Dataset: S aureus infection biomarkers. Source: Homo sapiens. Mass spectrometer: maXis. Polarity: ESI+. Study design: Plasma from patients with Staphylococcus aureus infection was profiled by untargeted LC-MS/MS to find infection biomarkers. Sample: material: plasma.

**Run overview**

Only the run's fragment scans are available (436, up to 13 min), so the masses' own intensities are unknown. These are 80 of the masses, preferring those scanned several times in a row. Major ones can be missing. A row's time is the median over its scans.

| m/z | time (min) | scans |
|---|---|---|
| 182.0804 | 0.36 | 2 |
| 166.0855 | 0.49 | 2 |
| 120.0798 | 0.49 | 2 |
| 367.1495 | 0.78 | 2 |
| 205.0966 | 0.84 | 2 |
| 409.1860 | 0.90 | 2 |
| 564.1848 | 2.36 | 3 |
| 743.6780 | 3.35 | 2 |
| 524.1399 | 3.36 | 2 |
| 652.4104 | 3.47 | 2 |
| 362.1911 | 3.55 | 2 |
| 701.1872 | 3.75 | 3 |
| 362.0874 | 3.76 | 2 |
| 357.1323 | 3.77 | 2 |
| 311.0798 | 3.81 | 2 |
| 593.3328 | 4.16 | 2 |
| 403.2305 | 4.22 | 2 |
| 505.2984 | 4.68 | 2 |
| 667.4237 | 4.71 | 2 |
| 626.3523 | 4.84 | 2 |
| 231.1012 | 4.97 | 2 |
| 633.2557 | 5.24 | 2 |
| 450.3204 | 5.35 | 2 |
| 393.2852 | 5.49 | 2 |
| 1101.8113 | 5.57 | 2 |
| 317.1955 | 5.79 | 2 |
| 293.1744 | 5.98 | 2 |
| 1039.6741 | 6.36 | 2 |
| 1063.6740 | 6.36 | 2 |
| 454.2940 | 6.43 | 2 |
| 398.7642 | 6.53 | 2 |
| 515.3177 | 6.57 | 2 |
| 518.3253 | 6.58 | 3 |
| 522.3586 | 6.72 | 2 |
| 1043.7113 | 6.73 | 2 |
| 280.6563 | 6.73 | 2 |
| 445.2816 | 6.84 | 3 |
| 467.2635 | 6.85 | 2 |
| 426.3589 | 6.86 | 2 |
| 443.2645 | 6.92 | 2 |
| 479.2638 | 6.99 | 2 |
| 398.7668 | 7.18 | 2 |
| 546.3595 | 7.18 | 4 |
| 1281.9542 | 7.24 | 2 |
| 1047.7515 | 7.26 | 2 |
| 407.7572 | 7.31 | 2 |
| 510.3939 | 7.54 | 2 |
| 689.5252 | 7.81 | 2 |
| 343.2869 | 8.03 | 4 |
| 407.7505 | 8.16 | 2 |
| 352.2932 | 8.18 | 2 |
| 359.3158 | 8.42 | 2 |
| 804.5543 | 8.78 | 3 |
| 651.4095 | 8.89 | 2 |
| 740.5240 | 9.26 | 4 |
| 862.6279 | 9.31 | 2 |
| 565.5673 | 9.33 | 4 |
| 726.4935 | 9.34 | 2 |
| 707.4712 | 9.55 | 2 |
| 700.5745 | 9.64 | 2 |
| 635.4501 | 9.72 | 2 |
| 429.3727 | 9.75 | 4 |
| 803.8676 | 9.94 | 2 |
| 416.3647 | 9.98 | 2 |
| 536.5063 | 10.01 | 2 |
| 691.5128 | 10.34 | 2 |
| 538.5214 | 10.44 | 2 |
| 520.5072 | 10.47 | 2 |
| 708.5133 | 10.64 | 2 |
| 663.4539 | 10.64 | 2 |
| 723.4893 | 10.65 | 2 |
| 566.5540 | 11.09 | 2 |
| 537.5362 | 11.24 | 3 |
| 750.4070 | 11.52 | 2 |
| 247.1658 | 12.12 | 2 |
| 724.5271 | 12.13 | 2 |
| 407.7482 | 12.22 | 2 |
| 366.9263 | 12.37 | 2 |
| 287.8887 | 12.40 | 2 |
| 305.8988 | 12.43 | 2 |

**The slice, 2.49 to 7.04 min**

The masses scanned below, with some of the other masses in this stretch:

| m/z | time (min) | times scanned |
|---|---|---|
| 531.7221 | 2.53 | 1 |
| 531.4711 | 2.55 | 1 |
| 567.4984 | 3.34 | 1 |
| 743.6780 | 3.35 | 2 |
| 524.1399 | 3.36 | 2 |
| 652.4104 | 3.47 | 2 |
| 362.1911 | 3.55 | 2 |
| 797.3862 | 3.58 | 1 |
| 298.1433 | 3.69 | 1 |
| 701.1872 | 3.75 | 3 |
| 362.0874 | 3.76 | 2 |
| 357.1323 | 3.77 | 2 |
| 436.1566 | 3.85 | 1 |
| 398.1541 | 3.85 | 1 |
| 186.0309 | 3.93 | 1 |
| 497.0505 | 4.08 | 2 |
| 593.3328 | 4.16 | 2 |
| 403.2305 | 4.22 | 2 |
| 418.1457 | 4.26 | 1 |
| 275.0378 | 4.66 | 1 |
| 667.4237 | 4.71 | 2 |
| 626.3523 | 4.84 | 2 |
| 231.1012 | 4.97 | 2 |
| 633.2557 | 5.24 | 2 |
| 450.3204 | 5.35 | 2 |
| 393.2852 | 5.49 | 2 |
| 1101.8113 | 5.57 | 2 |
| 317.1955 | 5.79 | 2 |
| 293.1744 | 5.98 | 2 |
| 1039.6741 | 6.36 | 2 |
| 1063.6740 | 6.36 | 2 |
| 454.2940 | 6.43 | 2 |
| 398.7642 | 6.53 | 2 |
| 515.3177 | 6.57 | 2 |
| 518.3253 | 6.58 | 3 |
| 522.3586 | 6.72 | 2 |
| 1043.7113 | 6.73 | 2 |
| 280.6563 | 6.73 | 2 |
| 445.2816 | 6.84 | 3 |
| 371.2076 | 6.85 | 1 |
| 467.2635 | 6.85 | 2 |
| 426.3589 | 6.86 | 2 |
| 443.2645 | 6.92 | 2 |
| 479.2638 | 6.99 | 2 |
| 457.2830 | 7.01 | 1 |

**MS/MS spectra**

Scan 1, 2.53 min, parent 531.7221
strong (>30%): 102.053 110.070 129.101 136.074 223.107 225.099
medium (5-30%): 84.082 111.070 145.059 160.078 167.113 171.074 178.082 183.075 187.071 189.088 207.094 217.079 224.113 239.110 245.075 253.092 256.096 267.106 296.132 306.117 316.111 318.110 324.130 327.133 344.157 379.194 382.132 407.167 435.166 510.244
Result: Small ions: 102.053 C4H8NO2+, 84.082 C5H10N+.

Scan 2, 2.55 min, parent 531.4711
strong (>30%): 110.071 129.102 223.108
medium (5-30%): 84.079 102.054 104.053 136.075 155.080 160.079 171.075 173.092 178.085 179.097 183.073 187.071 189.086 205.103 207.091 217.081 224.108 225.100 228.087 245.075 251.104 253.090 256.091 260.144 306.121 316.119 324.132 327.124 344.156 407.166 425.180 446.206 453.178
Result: Formula candidates: C30H63N2O5+ 0.12. Small ions: 102.054 C4H8NO2+, 84.079 C5H10N+.

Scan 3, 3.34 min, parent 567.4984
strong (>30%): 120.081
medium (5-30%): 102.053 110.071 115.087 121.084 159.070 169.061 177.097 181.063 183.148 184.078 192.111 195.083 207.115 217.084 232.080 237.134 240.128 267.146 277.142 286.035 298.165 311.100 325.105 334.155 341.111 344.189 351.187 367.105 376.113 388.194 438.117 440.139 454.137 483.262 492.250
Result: Small ions: 115.087 C5H11N2O+, 102.053 C4H8NO2+.

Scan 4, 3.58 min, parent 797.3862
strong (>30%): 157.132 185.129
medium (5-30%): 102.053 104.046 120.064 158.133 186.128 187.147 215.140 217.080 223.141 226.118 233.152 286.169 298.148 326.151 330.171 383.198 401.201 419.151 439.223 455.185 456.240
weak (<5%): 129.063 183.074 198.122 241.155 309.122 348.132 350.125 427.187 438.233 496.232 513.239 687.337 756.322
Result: Small ions: 120.064 C4H10NO3+, 102.053 C4H8NO2+.

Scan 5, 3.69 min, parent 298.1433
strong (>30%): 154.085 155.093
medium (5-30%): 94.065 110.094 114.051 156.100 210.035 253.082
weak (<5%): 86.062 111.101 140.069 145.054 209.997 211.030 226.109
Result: Tentative composition C18H20NO3+. Confidence 0.61.
Annotated peaks: 253.082: C16H13O3+; 156.100: C8H14NO2+; 154.085: C8H12NO2+; 140.069: C7H10NO2+; 110.094: C7H12N+; 94.065: C6H8N+

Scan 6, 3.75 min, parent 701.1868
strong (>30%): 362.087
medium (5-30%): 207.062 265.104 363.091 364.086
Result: [2M+Na]+ of C12H21NO8S; probably topiramate, CC1(C)OC2COC3(COS(N)(=O)=O)OC(C)(C)OC3C2O1 or a near isomer. Confidence 0.86. Likely class: Dioxolopyrans. Another ion of the same compound would help confirm this.

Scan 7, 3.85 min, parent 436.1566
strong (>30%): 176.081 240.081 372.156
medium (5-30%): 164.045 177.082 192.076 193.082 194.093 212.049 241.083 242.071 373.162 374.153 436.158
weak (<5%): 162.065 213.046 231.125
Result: Formula candidates: C25H26NO4S+ 0.17.

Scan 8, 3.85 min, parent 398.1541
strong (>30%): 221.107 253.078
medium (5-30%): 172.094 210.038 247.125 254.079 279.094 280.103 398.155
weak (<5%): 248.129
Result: Likely O=C(O)COCCN1CCN(C2=Nc3ccccc3Sc3ccccc32)CC1 (C21H23N3O3S, [M+H]+). Confidence 0.74.
Annotated peaks: 398.155: C21H24N3O3S+ precursor; 279.094: C17H15N2S+; 253.078: C15H13N2S+; 221.107: C15H13N2+; 210.038: C13H8NS+ from *C1=Nc2ccccc2Sc2ccccc21
Chance of each structure for C21H23N3O3S [M+H]+: O=C(O)COCCN1CCN(C2=Nc3ccccc3Sc3ccccc32)CC1, p=74%; other, p=26%

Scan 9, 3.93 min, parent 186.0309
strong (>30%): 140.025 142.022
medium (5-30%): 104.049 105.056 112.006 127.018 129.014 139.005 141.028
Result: Tentatively 2-(4-chloroanilino)acetic acid, O=C(O)CNc1ccc(Cl)cc1 (C8H8ClNO2, [M+H]+). Confidence 0.67. Likely class: Carboxylic acids and derivatives.
Annotated peaks: 140.025: C7H7ClN+; 104.049: C7H6N+
Chance of each structure for C8H8ClNO2 [M+H]+: 2-(4-chloroanilino)acetic acid, O=C(O)CNc1ccc(Cl)cc1, p=67%; other, p=33%

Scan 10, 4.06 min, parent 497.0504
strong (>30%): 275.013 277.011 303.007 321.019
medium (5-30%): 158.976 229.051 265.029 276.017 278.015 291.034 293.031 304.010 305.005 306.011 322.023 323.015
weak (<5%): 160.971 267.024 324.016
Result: [M+H]+ of C21H18Cl2N2O8; probably O=C1Nc2ccc(Cl)cc2C(c2ccccc2Cl)=NC1OC1OC(C(=O)O)C(O)C(O)C1O or a near isomer. Confidence 0.72.
Annotated peaks: 321.019: C15H11Cl2N2O2+; 275.013: C14H9Cl2N2+; 160.971: C4HO7+; 158.976: C7H5Cl2+

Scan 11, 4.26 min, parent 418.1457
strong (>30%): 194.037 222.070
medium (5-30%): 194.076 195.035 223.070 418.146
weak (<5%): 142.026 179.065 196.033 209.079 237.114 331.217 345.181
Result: Formula candidates: C16H24N3O10+ 0.11.

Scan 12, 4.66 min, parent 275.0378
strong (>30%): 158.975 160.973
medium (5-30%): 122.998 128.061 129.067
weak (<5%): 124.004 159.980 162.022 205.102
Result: Tentative composition C16H13Cl2+. Confidence 0.65.
Annotated peaks: 205.102: C16H13+; 158.975: C7H5Cl2+; 122.998: C7H4Cl+

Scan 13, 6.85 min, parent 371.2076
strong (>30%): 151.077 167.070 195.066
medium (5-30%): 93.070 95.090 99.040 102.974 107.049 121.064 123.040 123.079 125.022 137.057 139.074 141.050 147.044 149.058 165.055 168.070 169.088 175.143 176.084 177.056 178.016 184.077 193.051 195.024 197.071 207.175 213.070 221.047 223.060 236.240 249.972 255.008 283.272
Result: Tentative composition C19H31O7+. Confidence 0.69.
Annotated peaks: 207.175: C14H23O+; 195.066: C10H11O4+; 193.051: C10H9O4+; 177.056: C10H9O3+; 167.070: C9H11O3+; 165.055: C9H9O3+; 151.077: C9H11O2+; 149.058: C9H9O2+; 147.044: C9H7O2+; 139.074: C8H11O2+; 125.022: C6H5O3+; 123.079: C8H11O+; 121.064: C8H9O+; 107.049: C7H7O+; 93.070: C7H9+

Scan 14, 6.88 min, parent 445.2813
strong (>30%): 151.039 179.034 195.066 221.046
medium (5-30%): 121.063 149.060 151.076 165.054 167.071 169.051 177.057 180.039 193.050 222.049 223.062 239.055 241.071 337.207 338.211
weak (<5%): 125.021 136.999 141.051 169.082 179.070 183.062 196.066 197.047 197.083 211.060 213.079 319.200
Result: Formula candidates: C22H42N2O5P+ 0.14.

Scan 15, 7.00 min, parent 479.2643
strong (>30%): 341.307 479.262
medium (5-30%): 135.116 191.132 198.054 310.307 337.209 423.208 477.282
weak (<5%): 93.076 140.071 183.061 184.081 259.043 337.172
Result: Tentative composition C24H40NaO8+. Another ion of the same compound would help confirm this.

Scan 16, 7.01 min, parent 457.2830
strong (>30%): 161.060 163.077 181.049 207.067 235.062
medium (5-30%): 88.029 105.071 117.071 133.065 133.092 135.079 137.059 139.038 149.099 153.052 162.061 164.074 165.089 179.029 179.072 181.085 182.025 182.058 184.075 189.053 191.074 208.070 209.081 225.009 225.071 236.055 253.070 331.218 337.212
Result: Tentative composition C24H41O8+. Confidence 0.69.
Annotated peaks: 337.212: C23H29O2+; 235.062: C12H11O5+; 209.081: C11H13O4+; 189.053: C11H9O3+; 181.085: C10H13O3+; 181.049: C9H9O4+; 165.089: C10H13O2+; 161.060: C10H9O2+; 139.038: C7H7O3+; 137.059: C8H9O2+; 135.079: C9H11O+; 133.065: C9H9O+; 117.071: C9H9+; 105.071: C8H9+

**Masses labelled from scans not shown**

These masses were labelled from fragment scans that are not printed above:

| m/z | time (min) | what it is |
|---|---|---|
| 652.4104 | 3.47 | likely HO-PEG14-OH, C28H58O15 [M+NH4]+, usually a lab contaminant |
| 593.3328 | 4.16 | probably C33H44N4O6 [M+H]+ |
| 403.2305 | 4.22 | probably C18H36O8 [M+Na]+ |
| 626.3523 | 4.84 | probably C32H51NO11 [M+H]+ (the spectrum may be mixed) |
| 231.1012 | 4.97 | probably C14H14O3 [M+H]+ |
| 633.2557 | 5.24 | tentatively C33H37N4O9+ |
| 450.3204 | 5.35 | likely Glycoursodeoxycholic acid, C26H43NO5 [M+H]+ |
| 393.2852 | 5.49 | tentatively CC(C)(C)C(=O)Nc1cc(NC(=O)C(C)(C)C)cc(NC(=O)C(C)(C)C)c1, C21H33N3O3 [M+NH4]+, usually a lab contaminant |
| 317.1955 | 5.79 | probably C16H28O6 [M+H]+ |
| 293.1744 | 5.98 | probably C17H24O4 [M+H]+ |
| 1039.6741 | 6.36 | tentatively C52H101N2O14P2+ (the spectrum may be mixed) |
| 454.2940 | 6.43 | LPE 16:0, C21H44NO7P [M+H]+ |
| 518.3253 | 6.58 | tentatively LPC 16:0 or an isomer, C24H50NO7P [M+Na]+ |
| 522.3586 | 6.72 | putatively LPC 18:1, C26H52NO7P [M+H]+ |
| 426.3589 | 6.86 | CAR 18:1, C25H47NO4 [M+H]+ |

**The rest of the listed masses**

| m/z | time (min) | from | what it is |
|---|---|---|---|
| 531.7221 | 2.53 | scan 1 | no label |
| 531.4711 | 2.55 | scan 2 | no label |
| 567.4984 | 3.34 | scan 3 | no label |
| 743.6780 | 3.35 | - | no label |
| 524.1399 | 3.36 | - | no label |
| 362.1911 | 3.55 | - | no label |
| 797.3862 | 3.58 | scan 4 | no label |
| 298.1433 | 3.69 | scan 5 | tentatively C18H20NO3+ |
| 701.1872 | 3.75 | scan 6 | likely topiramate or an isomer, C12H21NO8S [2M+Na]+ |
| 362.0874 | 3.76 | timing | probably [M+Na]+ of the molecule that gives 701.1872 (likely topiramate or an isomer) |
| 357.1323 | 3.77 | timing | probably [M+NH4]+ of the molecule that gives 701.1872 (likely topiramate or an isomer) |
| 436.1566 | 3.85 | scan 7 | no label |
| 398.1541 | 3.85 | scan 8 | likely O=C(O)COCCN1CCN(C2=Nc3ccccc3Sc3ccccc32)CC1, C21H23N3O3S [M+H]+ |
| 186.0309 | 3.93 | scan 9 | tentatively 2-(4-chloroanilino)acetic acid, C8H8ClNO2 [M+H]+, often an added standard |
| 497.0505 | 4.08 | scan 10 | likely O=C1Nc2ccc(Cl)cc2C(c2ccccc2Cl)=NC1OC1OC(C(=O)O)C(O)C(O)C1O or an isomer, C21H18Cl2N2O8 [M+H]+ |
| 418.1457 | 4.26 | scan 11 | no label |
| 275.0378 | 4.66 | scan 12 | tentatively C16H13Cl2+ |
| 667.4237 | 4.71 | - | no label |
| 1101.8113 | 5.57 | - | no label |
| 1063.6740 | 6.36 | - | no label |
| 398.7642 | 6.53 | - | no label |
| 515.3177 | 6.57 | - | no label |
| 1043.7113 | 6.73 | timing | probably [2M+H]+ of the molecule that gives 522.3586 (putatively LPC 18:1) |
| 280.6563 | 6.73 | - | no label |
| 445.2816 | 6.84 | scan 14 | no label |
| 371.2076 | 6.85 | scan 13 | tentatively C19H31O7+ |
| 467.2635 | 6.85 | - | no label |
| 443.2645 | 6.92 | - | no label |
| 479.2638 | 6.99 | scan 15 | tentatively C24H40NaO8+ |
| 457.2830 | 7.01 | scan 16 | tentatively C24H41O8+ |

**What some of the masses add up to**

- At 3.75 min, 3 masses probably come from one molecule, likely topiramate or an isomer (C12H21NO8S): 701.1872 [2M+Na]+, 362.0874 [M+Na]+ and 357.1323 [M+NH4]+.
- At 6.72 min, 2 masses probably come from one molecule, putatively LPC 18:1 (C26H52NO7P): 522.3586 [M+H]+ and 1043.7113 [2M+H]+.